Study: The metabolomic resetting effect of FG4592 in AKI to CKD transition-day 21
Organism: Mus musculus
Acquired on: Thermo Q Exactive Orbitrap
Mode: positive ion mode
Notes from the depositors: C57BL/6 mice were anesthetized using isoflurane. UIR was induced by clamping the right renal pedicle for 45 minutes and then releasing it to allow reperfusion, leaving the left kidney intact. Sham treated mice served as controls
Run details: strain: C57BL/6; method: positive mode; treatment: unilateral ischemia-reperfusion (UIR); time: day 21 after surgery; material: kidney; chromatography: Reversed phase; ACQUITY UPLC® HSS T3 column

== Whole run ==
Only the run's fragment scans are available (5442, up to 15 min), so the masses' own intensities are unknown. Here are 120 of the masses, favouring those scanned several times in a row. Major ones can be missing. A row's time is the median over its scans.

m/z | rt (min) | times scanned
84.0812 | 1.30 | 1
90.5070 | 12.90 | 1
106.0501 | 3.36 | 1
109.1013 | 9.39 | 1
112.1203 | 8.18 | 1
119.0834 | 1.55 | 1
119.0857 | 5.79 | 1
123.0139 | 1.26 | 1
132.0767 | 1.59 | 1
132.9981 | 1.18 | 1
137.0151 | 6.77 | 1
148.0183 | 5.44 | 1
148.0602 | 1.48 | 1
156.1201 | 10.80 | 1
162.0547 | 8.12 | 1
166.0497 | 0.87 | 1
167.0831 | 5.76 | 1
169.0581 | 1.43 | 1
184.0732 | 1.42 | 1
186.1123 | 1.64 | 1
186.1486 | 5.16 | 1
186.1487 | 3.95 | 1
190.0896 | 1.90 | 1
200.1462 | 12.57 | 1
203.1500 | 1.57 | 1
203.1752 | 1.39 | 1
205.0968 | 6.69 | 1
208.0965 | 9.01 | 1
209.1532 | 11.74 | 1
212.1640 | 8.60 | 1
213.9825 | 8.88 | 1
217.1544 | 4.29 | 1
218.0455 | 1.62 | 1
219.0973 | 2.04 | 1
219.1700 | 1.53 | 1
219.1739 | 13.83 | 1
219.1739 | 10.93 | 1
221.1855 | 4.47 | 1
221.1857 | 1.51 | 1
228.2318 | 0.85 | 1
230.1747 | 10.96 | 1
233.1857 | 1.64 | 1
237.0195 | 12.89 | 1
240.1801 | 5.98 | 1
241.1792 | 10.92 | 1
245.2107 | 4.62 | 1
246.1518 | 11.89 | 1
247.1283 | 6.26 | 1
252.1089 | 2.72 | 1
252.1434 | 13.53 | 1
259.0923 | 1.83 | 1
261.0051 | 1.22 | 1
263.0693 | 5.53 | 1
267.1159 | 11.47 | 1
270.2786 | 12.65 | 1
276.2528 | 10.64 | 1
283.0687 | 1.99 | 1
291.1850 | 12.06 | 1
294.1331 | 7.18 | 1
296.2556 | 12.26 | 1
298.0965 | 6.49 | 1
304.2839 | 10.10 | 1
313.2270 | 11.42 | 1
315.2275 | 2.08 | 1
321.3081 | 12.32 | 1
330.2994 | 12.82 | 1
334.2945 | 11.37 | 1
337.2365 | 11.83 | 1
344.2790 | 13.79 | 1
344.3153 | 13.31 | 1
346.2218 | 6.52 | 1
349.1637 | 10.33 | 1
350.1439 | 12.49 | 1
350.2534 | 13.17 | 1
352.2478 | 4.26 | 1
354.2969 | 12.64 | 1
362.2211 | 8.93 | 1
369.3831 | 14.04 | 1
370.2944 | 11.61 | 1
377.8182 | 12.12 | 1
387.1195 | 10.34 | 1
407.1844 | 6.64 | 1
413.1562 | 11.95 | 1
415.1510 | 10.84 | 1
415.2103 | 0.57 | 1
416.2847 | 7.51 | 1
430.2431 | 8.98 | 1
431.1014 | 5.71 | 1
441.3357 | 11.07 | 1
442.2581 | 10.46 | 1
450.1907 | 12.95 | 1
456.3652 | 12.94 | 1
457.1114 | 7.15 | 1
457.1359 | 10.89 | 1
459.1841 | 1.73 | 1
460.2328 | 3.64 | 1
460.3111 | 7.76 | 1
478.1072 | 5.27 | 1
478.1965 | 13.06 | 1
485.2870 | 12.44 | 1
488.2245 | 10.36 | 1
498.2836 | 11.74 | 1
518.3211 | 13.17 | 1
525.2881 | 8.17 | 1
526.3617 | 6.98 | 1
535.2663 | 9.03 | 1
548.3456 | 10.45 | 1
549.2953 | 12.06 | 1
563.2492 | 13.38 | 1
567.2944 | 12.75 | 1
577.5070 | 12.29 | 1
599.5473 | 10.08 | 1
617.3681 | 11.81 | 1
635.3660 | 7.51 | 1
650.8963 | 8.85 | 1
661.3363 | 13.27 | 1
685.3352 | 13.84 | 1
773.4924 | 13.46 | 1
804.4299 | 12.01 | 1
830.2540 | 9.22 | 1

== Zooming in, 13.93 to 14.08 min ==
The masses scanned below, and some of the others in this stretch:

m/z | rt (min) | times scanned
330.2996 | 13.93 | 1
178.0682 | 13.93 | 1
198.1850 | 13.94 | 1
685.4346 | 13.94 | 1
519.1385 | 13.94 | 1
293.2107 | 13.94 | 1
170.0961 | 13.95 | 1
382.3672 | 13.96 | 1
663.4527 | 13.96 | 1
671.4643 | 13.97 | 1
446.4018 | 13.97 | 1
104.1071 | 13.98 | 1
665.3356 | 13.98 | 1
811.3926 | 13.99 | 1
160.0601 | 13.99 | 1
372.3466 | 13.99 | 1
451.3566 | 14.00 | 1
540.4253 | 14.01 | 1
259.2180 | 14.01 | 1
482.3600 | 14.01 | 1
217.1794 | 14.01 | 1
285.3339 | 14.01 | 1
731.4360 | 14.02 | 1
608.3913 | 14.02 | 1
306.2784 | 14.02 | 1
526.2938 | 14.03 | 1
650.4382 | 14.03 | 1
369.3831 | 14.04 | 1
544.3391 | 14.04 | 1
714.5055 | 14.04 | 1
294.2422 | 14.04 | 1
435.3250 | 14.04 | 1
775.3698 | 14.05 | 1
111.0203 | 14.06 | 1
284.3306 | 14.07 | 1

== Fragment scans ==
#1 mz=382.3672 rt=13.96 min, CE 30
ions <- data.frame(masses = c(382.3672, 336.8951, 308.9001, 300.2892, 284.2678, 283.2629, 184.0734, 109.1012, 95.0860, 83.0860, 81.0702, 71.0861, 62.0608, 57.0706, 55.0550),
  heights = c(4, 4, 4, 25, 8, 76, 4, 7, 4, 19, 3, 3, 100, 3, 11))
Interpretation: [M+H]+ of NAE 22:1, C24H47NO2 (rule-based lipid annotation). Double-bond position and branching are not determined.
Peak formulas, by exact mass: m/z 55.0550 C4H7+; m/z 62.0608 C2H8NO+; m/z 83.0860 C6H11+; m/z 95.0860 C7H11+; m/z 109.1012 C8H13+; m/z 283.2629 C18H35O2+; m/z 382.3672 C24H48NO2+ precursor

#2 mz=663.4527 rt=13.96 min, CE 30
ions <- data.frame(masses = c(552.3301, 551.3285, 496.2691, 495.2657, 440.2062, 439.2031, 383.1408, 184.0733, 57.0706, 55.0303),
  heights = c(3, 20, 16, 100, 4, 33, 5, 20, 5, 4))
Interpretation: [M+H]+ of C42H63O4P, probably Tris(2,4-di-tert-butylphenyl)phosphate, CC(C)(C)c1ccc(OP(=O)(Oc2ccc(C(C)(C)C)cc2C(C)(C)C)Oc2ccc(C(C)(C)C)cc2C(C)(C)C)c(C(C)(C)C)c1. Confidence 0.81. Class: Organic phosphoric acids and derivatives.
Chance of each structure for C42H63O4P [M+H]+: 81% Tris(2,4-di-tert-butylphenyl)phosphate, CC(C)(C)c1ccc(OP(=O)(Oc2ccc(C(C)(C)C)cc2C(C)(C)C)Oc2ccc(C(C)(C)C)cc2C(C)(C)C)c(C(C)(C)C)c1; 19% something else
Peak formulas, by exact mass: m/z 57.0706 C4H9+ (piece *C(C)(C)C); m/z 383.1408 C22H24O4P+; m/z 439.2031 C26H32O4P+; m/z 495.2657 C30H40O4P+; m/z 551.3285 C34H48O4P+

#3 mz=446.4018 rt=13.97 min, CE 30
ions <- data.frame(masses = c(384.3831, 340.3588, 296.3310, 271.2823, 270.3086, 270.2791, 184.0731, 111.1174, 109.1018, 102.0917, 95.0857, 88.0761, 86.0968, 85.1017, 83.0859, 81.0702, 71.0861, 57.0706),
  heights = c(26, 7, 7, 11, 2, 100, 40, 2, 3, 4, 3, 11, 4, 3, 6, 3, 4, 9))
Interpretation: Small ions: 88.0761 C4H10NO+, 83.0859 C6H11+. No formula scored well. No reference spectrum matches.

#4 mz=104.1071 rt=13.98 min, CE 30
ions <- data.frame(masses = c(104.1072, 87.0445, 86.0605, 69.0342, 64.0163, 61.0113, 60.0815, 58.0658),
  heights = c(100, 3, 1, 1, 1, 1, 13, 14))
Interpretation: The ion is C5H14NO+. Confidence 1.00. Class: Organonitrogen compounds. May be an in-source fragment.
Peak formulas, by exact mass: m/z 58.0658 C3H8N+; m/z 60.0815 C3H10N+; m/z 104.1072 C5H14NO+ precursor

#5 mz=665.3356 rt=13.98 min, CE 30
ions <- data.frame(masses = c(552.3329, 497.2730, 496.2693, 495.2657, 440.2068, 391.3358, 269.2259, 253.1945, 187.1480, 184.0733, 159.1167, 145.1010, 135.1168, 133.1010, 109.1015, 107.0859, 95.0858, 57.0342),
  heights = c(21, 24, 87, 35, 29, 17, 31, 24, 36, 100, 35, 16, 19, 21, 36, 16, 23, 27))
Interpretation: Small ions: 159.1167 C12H15+, 145.1010 C11H13+, 135.1168 C10H15+, 133.1010 C10H13+, 109.1015 C8H13+, 107.0859 C8H11+, 95.0858 C7H11+. No formula scored well. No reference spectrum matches.

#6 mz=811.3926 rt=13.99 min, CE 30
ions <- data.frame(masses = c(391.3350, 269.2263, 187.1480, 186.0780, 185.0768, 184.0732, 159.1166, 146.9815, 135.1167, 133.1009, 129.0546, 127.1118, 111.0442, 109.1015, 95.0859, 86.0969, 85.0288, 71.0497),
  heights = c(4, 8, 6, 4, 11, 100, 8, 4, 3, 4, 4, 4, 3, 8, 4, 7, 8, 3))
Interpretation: Small ions: 159.1166 C12H15+, 109.1015 C8H13+, 86.0969 C5H12N+, 85.0288 C4H5O2+. No formula scored well. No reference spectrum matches.

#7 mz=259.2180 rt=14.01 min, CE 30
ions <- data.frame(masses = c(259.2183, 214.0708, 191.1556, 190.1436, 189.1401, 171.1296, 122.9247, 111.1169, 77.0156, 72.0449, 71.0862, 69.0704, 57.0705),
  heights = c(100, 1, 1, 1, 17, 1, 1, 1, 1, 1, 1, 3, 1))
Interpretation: Small ions: 71.0862 C5H11+, 69.0704 C5H9+. No formula scored well. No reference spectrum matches.

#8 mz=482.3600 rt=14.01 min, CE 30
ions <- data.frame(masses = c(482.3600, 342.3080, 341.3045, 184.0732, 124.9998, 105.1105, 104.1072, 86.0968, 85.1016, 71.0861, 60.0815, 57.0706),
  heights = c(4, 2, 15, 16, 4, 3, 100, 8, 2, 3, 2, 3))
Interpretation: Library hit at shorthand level: LPC O-16:0 | C24H52NO6P | [M+H]+. The spectrum gives chain length, not branching or attachment site. Class: ether lysophosphatidylcholine.
Peak formulas, by exact mass: m/z 57.0706 C4H9+; m/z 60.0815 C3H10N+; m/z 71.0861 C5H11+; m/z 85.1016 C6H13+; m/z 86.0968 C5H12N+; m/z 104.1072 C5H14NO+; m/z 124.9998 C2H6O4P+; m/z 184.0732 C5H15NO4P+; m/z 482.3600 C24H53NO6P+ precursor

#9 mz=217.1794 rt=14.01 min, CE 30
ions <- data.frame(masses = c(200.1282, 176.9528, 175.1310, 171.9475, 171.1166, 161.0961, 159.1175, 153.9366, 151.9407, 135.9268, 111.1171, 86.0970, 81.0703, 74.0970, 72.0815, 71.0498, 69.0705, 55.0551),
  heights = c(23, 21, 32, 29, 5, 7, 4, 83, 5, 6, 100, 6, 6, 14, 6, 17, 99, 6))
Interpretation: Likely formula C12H24O3 ([M+H]+, ion C12H25O3+). Confidence 0.98.
Peak formulas, by exact mass: m/z 55.0551 C4H7+; m/z 69.0705 C5H9+; m/z 71.0498 C4H7O+; m/z 81.0703 C6H9+; m/z 111.1171 C8H15+

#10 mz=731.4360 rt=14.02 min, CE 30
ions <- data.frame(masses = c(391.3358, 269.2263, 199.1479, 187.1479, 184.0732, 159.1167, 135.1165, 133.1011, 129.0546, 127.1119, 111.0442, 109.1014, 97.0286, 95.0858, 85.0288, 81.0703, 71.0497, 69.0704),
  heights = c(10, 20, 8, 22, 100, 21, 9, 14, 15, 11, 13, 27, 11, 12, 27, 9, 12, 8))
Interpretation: Formula candidates: C41H63O11+, score 0.77. If right, neutral C41H62O11, [M+H]+. Under C41H63O11+: fragments: 391.3358 C29H43+, 269.2263 C20H29+, 199.1479 C15H19+, 187.1479 C14H19+, 159.1167 C12H15+, 135.1165 C10H15+, 133.1011 C10H13+, 129.0546 C6H9O3+, 127.1119 C8H15O+, 111.0442 C6H7O2+, 109.1014 C8H13+, 97.0286 C5H5O2+, 95.0858 C7H11+, 85.0288 C4H5O2+, 81.0703 C6H9+, 71.0497 C4H7O+, 69.0704 C5H9+. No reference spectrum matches.

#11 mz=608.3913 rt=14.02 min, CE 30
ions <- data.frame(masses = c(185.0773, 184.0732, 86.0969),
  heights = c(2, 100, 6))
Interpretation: Tentatively the lipid PC 22:1;O (C30H58NO9P, [M+H]+). Confidence 0.78.
Peak formulas, by exact mass: m/z 86.0969 C5H12N+; m/z 184.0732 C5H15NO4P+

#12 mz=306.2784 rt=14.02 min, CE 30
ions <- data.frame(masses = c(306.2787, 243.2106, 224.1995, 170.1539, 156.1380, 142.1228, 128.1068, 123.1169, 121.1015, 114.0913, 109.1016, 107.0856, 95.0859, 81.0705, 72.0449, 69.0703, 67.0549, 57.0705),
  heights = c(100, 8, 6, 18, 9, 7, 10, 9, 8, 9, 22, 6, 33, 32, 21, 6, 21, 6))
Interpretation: Probably FA 18:3 amide of dimethylamine, C20H35NO, as [M+H]+. Confidence 0.78.
Peak formulas, by exact mass: m/z 57.0705 C4H9+; m/z 67.0549 C5H7+; m/z 69.0703 C5H9+; m/z 72.0449 C3H6NO+; m/z 81.0705 C6H9+; m/z 95.0859 C7H11+; m/z 107.0856 C8H11+; m/z 109.1016 C8H13+; m/z 114.0913 C6H12NO+; m/z 121.1015 C9H13+; m/z 123.1169 C9H15+; m/z 128.1068 C7H14NO+; m/z 142.1228 C8H16NO+; m/z 156.1380 C9H18NO+; m/z 170.1539 C10H20NO+; m/z 243.2106 C18H27+; m/z 306.2787 C20H36NO+ precursor

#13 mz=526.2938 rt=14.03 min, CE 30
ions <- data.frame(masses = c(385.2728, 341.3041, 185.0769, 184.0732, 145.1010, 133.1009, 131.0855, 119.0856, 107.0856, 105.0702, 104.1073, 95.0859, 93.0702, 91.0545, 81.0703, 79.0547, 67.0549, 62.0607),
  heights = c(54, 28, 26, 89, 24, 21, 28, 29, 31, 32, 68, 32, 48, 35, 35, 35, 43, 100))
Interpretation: The ion is C27H45NO7P+. Confidence 1.00. Class: Glycerophospholipids.
Peak formulas, by exact mass: m/z 62.0607 C2H8NO+; m/z 67.0549 C5H7+; m/z 79.0547 C6H7+; m/z 81.0703 C6H9+; m/z 91.0545 C7H7+; m/z 93.0702 C7H9+; m/z 95.0859 C7H11+; m/z 104.1073 C5H14NO+; m/z 105.0702 C8H9+; m/z 107.0856 C8H11+; m/z 119.0856 C9H11+; m/z 131.0855 C10H11+; m/z 133.1009 C10H13+; m/z 145.1010 C11H13+; m/z 184.0732 C5H15NO4P+

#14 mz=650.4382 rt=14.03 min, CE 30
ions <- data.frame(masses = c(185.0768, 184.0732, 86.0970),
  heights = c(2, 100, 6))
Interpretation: The ion is C33H65NO9P+. Confidence 1.00. Class: Glycerophospholipids.
Peak formulas, by exact mass: m/z 86.0970 C5H12N+; m/z 184.0732 C5H15NO4P+

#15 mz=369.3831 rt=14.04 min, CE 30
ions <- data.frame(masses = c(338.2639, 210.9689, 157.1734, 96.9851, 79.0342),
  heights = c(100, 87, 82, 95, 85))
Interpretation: Ion formula probably C23H49N2O+. Some main peaks are unassigned, so the spectrum may be mixed.

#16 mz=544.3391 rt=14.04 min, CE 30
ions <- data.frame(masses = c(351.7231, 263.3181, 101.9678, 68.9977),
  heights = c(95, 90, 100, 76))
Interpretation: Ion formula probably C28H51NO7P+. A better scan would help confirm this. Some main peaks are unassigned, so the spectrum may be mixed.

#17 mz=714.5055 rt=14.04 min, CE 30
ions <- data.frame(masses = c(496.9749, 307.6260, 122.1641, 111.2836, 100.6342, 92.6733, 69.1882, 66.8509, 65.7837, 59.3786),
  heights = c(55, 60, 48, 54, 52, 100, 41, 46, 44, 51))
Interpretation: Ion formula probably C39H73NO8P+. This ion alone may not settle the call. Some main peaks are unassigned, so the spectrum may be mixed.

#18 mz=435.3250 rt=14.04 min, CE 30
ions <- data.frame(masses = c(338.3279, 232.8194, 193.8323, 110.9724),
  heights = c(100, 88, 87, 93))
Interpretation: Ion formula probably C30H43O2+. This ion alone may not settle the call. Some main peaks are unassigned, so the spectrum may be mixed.

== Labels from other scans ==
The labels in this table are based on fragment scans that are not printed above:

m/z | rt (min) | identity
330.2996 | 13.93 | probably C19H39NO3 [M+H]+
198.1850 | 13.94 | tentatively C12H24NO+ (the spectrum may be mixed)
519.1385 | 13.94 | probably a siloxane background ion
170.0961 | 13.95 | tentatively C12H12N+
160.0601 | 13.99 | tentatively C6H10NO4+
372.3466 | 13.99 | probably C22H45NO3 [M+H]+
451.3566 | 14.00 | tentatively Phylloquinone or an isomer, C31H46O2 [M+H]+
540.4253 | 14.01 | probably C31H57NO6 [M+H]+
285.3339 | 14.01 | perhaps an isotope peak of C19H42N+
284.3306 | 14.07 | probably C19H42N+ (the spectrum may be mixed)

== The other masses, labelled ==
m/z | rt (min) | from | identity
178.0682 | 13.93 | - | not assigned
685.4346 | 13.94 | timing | probably [M+Na]+ of the molecule that gives 663.4527 (likely Tris(2,4-di-tert-butylphenyl)phosphate), usually a lab contaminant
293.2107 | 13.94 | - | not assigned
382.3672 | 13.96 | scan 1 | NAE 22:1, C24H47NO2 [M+H]+
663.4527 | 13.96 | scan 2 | likely Tris(2,4-di-tert-butylphenyl)phosphate, C42H63O4P [M+H]+, usually a lab contaminant
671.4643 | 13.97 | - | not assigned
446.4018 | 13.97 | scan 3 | not assigned
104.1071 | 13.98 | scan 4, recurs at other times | C5H14NO+ (perhaps background, or a peak's tail)
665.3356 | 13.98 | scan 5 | not assigned
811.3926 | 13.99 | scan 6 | not assigned
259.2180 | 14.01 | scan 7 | not assigned
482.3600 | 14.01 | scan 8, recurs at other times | putatively LPC O-16:0, C24H52NO6P [M+H]+ (perhaps background, or a peak's tail)
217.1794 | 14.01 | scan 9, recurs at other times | probably C12H24O3 [M+H]+ (perhaps background, or a peak's tail)
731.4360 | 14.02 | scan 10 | not assigned
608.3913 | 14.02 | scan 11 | tentatively PC 22:1;O, C30H58NO9P [M+H]+
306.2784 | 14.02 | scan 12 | likely FA 18:3 amide of dimethylamine, C20H35NO [M+H]+
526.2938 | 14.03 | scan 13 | C27H45NO7P+
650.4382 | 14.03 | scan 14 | C33H65NO9P+
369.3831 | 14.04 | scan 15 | tentatively C23H49N2O+ (the spectrum may be mixed)
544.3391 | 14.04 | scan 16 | tentatively C28H51NO7P+ (the spectrum may be mixed)
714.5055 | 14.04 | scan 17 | tentatively C39H73NO8P+ (the spectrum may be mixed)
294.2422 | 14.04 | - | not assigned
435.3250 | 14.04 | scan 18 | tentatively C30H43O2+ (the spectrum may be mixed)
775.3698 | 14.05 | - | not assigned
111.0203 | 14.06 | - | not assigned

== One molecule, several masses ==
- At 13.96 min, 2 masses probably come from one molecule, likely Tris(2,4-di-tert-butylphenyl)phosphate (C42H63O4P), usually a lab contaminant: 663.4527 [M+H]+ and 685.4346 [M+Na]+.